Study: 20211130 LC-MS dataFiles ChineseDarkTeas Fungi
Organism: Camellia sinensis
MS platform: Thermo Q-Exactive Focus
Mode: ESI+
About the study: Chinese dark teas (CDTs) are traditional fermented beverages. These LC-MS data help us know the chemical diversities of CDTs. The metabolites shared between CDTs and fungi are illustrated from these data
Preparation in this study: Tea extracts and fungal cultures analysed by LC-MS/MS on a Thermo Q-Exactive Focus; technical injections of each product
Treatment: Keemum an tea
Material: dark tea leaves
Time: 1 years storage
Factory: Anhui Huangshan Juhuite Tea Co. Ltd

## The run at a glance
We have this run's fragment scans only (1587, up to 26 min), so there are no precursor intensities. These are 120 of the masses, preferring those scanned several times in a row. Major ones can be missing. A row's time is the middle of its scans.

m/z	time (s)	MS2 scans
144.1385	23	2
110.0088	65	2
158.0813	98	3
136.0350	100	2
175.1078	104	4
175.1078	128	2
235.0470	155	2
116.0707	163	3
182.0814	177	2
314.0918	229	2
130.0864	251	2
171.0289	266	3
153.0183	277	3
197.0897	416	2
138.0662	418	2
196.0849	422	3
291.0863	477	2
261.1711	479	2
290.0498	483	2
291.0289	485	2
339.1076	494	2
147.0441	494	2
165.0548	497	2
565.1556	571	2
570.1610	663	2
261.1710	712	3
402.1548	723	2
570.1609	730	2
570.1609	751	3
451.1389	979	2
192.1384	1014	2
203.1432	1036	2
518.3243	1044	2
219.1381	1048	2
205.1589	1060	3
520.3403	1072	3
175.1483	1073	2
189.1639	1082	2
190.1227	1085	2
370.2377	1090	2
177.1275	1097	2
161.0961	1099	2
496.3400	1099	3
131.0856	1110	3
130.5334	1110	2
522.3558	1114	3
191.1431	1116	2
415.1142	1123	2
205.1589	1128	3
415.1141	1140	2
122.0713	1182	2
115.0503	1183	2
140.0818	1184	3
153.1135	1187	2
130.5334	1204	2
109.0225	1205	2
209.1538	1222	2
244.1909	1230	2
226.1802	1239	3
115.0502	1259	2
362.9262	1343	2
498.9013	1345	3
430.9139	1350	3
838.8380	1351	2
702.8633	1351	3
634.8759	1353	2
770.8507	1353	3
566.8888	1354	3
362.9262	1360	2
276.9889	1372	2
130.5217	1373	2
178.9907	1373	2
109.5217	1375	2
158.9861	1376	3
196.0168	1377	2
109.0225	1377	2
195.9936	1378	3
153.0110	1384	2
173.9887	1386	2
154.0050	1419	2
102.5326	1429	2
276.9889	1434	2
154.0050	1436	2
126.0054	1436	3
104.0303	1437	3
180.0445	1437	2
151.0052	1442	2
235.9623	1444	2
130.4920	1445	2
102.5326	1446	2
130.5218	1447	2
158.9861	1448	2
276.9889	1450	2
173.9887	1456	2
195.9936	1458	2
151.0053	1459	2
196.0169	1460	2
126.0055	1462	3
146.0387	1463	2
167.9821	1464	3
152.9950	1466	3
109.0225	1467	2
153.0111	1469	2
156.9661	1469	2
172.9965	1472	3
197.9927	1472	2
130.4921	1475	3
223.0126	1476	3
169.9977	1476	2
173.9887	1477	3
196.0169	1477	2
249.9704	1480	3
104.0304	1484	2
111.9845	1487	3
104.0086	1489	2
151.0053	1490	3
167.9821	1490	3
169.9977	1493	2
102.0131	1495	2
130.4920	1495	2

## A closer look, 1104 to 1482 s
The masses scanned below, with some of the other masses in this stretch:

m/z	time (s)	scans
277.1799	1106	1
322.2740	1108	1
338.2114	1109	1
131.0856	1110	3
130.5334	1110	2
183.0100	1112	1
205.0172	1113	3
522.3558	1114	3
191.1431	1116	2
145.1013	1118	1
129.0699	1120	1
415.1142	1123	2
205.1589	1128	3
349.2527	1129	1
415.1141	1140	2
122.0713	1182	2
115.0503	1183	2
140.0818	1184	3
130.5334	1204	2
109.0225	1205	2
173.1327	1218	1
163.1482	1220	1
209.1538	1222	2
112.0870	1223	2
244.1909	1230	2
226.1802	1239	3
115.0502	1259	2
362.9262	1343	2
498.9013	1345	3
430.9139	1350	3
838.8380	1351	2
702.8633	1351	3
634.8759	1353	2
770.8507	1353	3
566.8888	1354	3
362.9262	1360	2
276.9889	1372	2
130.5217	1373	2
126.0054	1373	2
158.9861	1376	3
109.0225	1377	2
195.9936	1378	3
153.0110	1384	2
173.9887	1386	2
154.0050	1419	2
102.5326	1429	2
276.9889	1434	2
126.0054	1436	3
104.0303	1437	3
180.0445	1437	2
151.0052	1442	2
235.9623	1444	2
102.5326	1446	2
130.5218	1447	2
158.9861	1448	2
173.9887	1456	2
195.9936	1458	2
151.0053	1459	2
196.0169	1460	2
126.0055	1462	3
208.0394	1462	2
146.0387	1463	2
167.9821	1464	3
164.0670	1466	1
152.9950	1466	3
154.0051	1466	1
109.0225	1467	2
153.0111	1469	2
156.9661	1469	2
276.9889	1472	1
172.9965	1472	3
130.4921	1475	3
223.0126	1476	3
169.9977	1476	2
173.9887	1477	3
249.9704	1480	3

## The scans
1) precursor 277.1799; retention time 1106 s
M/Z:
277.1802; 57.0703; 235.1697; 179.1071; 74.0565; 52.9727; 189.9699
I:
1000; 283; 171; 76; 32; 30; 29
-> [M+H]+ of C17H24O3; a weak lead is (2,6-ditert-butyl-4-formylphenyl) acetate, CC(=O)Oc1c(C(C)(C)C)cc(C=O)cc1C(C)(C)C or something close to it.
Ranked candidates for C17H24O3 [M+H]+:
- (2,6-ditert-butyl-4-formylphenyl) acetate, CC(=O)Oc1c(C(C)(C)C)cc(C=O)cc1C(C)(C)C 0.21
- (2,4-ditert-butyl-6-formylphenyl) acetate, CC(=O)Oc1c(C=O)cc(C(C)(C)C)cc1C(C)(C)C 0.05
- (3,6-ditert-butyl-2-formylphenyl) acetate, CC(=O)Oc1c(C(C)(C)C)ccc(C(C)(C)C)c1C=O 0.03
- CC(=O)OC=C1C=C(C(C)(C)C)C(=O)C(C(C)(C)C)=C1 0.03
- other 0.68
Peak assignments:
- 277.1802 precursor
- 235.1697 C15H23O2+ (C2H2O lost)
- 179.1071 C11H15O2+ (C6H10O lost)
- 57.0703 C4H9+

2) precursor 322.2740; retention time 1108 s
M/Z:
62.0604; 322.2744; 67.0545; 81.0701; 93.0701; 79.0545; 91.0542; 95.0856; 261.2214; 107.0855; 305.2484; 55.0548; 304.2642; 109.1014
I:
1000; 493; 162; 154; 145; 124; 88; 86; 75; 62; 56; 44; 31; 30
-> A weak lead: NAE 18:3, C20H35NO2, [M+H]+.
Peak assignments:
- 322.2744 precursor
- 305.2484 C20H33O2+ (NH3 lost)
- 261.2214 C18H29O+ (C2H7NO lost)
- 107.0855 C8H11+
- 95.0856 C7H11+
- 93.0701 C7H9+
- 91.0542 C7H7+
- 81.0701 C6H9+
- 79.0545 C6H7+
- 67.0545 C5H7+
- 62.0604 C2H8NO+
- 55.0548 C4H7+

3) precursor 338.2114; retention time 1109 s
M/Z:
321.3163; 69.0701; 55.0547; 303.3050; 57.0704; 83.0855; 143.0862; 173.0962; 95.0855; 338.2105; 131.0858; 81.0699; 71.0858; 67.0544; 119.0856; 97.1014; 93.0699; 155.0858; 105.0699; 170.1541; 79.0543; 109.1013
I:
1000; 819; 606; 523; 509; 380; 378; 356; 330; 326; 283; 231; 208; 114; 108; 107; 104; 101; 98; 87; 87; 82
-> By mass alone: 170.1541 C10H20NO+, 155.0858 C12H11+, 143.0862 C11H11+, 131.0858 C10H11+, 119.0856 C9H11+, 109.1013 C8H13+, 105.0699 C8H9+, 97.1014 C7H13+, 95.0855 C7H11+, 93.0699 C7H9+, 83.0855 C6H11+, 81.0699 C6H9+, 79.0543 C6H7+, 71.0858 C5H11+, 69.0701 C5H9+, 67.0544 C5H7+, 57.0704 C4H9+, 55.0547 C4H7+.

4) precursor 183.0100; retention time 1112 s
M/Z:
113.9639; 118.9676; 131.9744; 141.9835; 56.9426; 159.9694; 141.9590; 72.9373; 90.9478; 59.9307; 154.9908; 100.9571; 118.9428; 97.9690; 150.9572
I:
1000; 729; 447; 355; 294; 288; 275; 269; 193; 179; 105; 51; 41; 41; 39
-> Reads as inorganic or metal-containing ion.

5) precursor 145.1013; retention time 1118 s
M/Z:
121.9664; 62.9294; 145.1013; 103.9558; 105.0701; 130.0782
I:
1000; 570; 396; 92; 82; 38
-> Ion formula C11H13+; adduct and structure open. Possibly formed in the source. Much of the strong signal is not assigned to this ion.

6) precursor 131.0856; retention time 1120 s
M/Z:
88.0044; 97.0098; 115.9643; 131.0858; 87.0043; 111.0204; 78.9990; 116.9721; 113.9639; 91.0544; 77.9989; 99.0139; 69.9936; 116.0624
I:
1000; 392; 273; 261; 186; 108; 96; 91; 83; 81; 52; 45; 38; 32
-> Ion formula probably C10H11+. Much of the strong signal is not assigned to this ion.

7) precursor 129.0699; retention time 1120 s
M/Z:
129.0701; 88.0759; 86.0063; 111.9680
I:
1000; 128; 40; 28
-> Ion formula probably C10H9+. This scan alone may not settle the call.

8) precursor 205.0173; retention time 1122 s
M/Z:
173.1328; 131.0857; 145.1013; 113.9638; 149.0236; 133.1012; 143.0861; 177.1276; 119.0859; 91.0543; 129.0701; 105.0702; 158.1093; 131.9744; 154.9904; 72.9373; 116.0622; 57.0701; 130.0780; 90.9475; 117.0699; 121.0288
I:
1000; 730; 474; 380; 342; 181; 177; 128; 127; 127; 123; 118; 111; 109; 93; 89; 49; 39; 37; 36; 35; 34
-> Reads as inorganic or metal-containing ion. This scan alone may not settle the call.

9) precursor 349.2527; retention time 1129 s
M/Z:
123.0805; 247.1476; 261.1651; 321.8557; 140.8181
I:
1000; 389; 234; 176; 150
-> Ion formula probably C25H33O+.
Peak assignments:
- 261.1651 C20H21+ (C5H12O lost)
- 247.1476 C19H19+
- 123.0805 C8H11O+

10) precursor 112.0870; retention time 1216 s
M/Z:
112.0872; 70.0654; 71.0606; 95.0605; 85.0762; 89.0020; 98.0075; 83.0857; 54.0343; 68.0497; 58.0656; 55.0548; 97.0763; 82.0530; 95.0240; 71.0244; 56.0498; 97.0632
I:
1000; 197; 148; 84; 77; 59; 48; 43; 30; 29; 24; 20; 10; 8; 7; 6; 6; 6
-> Ion formula C5H10N3+; adduct and structure open.
Peak assignments:
- 112.0872 precursor
- 95.0605 C5H7N2+ (NH3 lost)
- 85.0762 C4H9N2+ (HCN lost)
- 71.0606 C3H7N2+ (C2H3N lost)
- 70.0654 C4H8N+ (CH2N2 lost)
- 68.0497 C4H6N+ (CH4N2 lost)
- 58.0656 C3H8N+ (C2H2N2 lost)
- 55.0548 C4H7+ (CH3N3 lost)
- 54.0343 C3H4N+ (C2H6N2 lost)

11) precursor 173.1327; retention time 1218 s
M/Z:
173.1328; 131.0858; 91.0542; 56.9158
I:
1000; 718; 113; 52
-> Ion formula C13H17+; adduct and structure open.
Peak assignments:
- 173.1328 precursor
- 131.0858 C10H11+ (C3H6 lost)
- 91.0542 C7H7+ (C6H10 lost)

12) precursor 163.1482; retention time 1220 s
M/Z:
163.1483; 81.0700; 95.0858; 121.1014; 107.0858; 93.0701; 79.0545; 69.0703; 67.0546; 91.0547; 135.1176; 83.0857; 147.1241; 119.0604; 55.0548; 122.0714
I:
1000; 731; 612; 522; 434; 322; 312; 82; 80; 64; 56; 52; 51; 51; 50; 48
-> Ion formula C12H19+; adduct and structure open.
Peak assignments:
- 163.1483 precursor
- 135.1176 C10H15+ (C2H4 lost)
- 121.1014 C9H13+ (C3H6 lost)
- 107.0858 C8H11+ (C4H8 lost)
- 95.0858 C7H11+ (C5H8 lost)
- 93.0701 C7H9+ (C5H10 lost)
- 91.0547 C7H7+ (C5H12 lost)
- 83.0857 C6H11+ (C6H8 lost)
- 81.0700 C6H9+ (C6H10 lost)
- 79.0545 C6H7+ (C6H12 lost)
- 69.0703 C5H9+ (C7H10 lost)
- 67.0546 C5H7+ (C7H12 lost)
- 55.0548 C4H7+

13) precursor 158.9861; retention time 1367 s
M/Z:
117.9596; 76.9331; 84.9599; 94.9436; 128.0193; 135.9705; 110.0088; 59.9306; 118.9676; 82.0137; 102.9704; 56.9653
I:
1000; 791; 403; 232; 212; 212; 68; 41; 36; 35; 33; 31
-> Reads as inorganic or metal-containing ion. This scan alone may not settle the call.

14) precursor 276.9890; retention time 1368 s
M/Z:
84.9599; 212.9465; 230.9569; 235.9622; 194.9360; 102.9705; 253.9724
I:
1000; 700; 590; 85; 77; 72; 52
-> Reads as inorganic or metal-containing ion.

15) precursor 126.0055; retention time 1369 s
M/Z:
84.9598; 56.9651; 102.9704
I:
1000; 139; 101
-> Reads as inorganic or metal-containing ion.

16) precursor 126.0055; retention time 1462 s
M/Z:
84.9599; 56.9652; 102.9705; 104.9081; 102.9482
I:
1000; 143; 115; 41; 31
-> Reads as inorganic or metal-containing ion.

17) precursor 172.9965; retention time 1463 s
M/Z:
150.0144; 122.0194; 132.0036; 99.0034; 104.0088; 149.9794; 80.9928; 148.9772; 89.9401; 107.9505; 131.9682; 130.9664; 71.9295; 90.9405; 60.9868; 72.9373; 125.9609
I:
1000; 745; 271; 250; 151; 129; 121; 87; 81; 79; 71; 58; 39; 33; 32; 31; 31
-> Reads as inorganic or metal-containing ion. This scan alone may not settle the call.

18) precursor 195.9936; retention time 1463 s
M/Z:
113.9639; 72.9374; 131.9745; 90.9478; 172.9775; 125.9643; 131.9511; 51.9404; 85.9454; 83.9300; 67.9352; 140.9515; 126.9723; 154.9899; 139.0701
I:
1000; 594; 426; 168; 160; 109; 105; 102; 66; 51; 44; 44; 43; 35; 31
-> Reads as inorganic or metal-containing ion.

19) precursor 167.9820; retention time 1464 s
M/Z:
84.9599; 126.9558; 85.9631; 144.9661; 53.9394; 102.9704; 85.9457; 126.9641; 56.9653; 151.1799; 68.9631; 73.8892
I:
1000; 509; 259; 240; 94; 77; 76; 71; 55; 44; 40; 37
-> Reads as inorganic or metal-containing ion.

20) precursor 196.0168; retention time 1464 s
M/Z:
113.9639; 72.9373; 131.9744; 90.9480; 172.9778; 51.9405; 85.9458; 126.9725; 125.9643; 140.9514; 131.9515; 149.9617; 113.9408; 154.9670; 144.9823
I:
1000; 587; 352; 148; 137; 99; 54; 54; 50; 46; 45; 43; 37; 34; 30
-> Reads as inorganic or metal-containing ion.

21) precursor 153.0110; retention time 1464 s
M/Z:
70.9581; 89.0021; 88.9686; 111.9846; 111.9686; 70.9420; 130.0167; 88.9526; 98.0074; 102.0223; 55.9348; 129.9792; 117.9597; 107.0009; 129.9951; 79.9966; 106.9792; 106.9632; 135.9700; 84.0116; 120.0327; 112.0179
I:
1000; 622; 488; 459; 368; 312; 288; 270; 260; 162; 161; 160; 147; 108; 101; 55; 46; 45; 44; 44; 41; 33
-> Reads as inorganic or metal-containing ion.

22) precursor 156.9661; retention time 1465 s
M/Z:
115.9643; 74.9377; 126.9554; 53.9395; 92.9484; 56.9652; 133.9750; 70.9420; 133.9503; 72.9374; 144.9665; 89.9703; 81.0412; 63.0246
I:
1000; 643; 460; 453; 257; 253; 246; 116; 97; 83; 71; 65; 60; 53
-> Reads as inorganic or metal-containing ion.

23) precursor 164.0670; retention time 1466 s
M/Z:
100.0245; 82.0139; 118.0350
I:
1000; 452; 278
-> Reads as magnesium adduct ion (MgC6H10N3O+).

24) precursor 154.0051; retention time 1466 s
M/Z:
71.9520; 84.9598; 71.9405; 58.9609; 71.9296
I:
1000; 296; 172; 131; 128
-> Reads as inorganic or metal-containing ion.

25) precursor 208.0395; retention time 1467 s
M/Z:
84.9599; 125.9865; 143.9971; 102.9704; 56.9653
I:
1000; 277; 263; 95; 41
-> Reads as calcium adduct ion (CaC7H10N3O2+).

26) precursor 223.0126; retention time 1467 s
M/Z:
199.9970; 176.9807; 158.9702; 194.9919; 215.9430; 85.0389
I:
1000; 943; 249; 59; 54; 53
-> Reads as metal adduct ion.

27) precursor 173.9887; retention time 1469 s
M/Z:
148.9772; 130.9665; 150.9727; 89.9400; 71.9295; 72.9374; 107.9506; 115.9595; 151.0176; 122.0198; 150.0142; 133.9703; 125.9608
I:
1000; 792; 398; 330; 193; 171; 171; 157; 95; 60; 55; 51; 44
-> Reads as inorganic or metal-containing ion.

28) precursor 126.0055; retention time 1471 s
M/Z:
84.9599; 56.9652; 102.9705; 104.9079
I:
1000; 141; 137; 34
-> Reads as inorganic or metal-containing ion.

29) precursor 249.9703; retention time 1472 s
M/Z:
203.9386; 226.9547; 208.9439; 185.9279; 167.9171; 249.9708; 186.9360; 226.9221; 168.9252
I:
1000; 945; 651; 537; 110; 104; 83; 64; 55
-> Reads as inorganic or metal-containing ion.

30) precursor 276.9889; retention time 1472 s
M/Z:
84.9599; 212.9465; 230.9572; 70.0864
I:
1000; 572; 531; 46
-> Reads as inorganic or metal-containing ion.

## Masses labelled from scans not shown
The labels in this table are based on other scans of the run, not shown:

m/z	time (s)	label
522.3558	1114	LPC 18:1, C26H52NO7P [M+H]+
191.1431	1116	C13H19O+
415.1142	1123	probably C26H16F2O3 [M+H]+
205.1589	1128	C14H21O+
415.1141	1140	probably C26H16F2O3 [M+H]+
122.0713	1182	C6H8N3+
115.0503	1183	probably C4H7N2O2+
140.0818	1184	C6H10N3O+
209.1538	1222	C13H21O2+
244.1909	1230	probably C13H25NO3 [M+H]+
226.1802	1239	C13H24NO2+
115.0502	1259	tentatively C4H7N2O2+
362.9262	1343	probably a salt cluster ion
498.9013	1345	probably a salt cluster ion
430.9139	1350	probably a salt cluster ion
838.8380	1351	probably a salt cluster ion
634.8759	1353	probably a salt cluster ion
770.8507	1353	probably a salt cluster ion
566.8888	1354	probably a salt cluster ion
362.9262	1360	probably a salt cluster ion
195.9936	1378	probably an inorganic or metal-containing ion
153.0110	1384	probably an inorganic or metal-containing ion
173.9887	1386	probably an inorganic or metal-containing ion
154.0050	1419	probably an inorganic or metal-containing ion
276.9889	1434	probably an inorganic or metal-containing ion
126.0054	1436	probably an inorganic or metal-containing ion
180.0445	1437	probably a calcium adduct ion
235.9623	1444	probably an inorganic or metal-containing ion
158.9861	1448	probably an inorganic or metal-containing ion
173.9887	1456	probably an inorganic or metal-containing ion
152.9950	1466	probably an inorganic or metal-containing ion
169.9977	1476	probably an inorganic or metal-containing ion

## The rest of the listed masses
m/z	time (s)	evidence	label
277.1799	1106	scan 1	tentatively (2,6-ditert-butyl-4-formylphenyl) acetate or an isomer, C17H24O3 [M+H]+, usually a lab contaminant
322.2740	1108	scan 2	tentatively NAE 18:3, C20H35NO2 [M+H]+
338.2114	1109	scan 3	unknown
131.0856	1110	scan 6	tentatively C10H11+ (the spectrum may be mixed)
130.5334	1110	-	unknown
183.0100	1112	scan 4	probably an inorganic or metal-containing ion
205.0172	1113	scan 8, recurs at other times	probably an inorganic or metal-containing ion (perhaps background, or a peak's tail)
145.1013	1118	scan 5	probably C11H13+ (the spectrum may be mixed)
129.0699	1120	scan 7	tentatively C10H9+
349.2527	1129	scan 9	tentatively C25H33O+
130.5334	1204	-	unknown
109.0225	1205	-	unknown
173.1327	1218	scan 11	C13H17+
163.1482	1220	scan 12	C12H19+
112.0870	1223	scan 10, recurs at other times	C5H10N3+ (perhaps background, or a peak's tail)
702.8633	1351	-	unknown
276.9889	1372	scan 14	probably an inorganic or metal-containing ion
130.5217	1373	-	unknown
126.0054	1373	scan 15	probably an inorganic or metal-containing ion
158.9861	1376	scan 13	probably an inorganic or metal-containing ion
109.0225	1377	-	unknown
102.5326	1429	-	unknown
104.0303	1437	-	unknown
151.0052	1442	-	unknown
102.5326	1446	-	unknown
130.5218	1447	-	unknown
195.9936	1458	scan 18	probably an inorganic or metal-containing ion
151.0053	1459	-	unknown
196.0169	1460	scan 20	probably an inorganic or metal-containing ion
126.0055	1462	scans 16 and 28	probably an inorganic or metal-containing ion
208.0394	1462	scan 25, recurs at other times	probably a calcium adduct ion (perhaps background, or a peak's tail)
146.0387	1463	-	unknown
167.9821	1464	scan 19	probably an inorganic or metal-containing ion
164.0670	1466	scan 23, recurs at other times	probably a magnesium adduct ion (perhaps background, or a peak's tail)
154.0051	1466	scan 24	probably an inorganic or metal-containing ion
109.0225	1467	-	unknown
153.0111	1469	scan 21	probably an inorganic or metal-containing ion
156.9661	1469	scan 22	probably an inorganic or metal-containing ion
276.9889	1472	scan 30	probably an inorganic or metal-containing ion
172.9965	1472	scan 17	probably an inorganic or metal-containing ion
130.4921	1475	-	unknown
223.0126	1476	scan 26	probably a metal adduct ion
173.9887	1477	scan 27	probably an inorganic or metal-containing ion
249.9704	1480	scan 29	probably an inorganic or metal-containing ion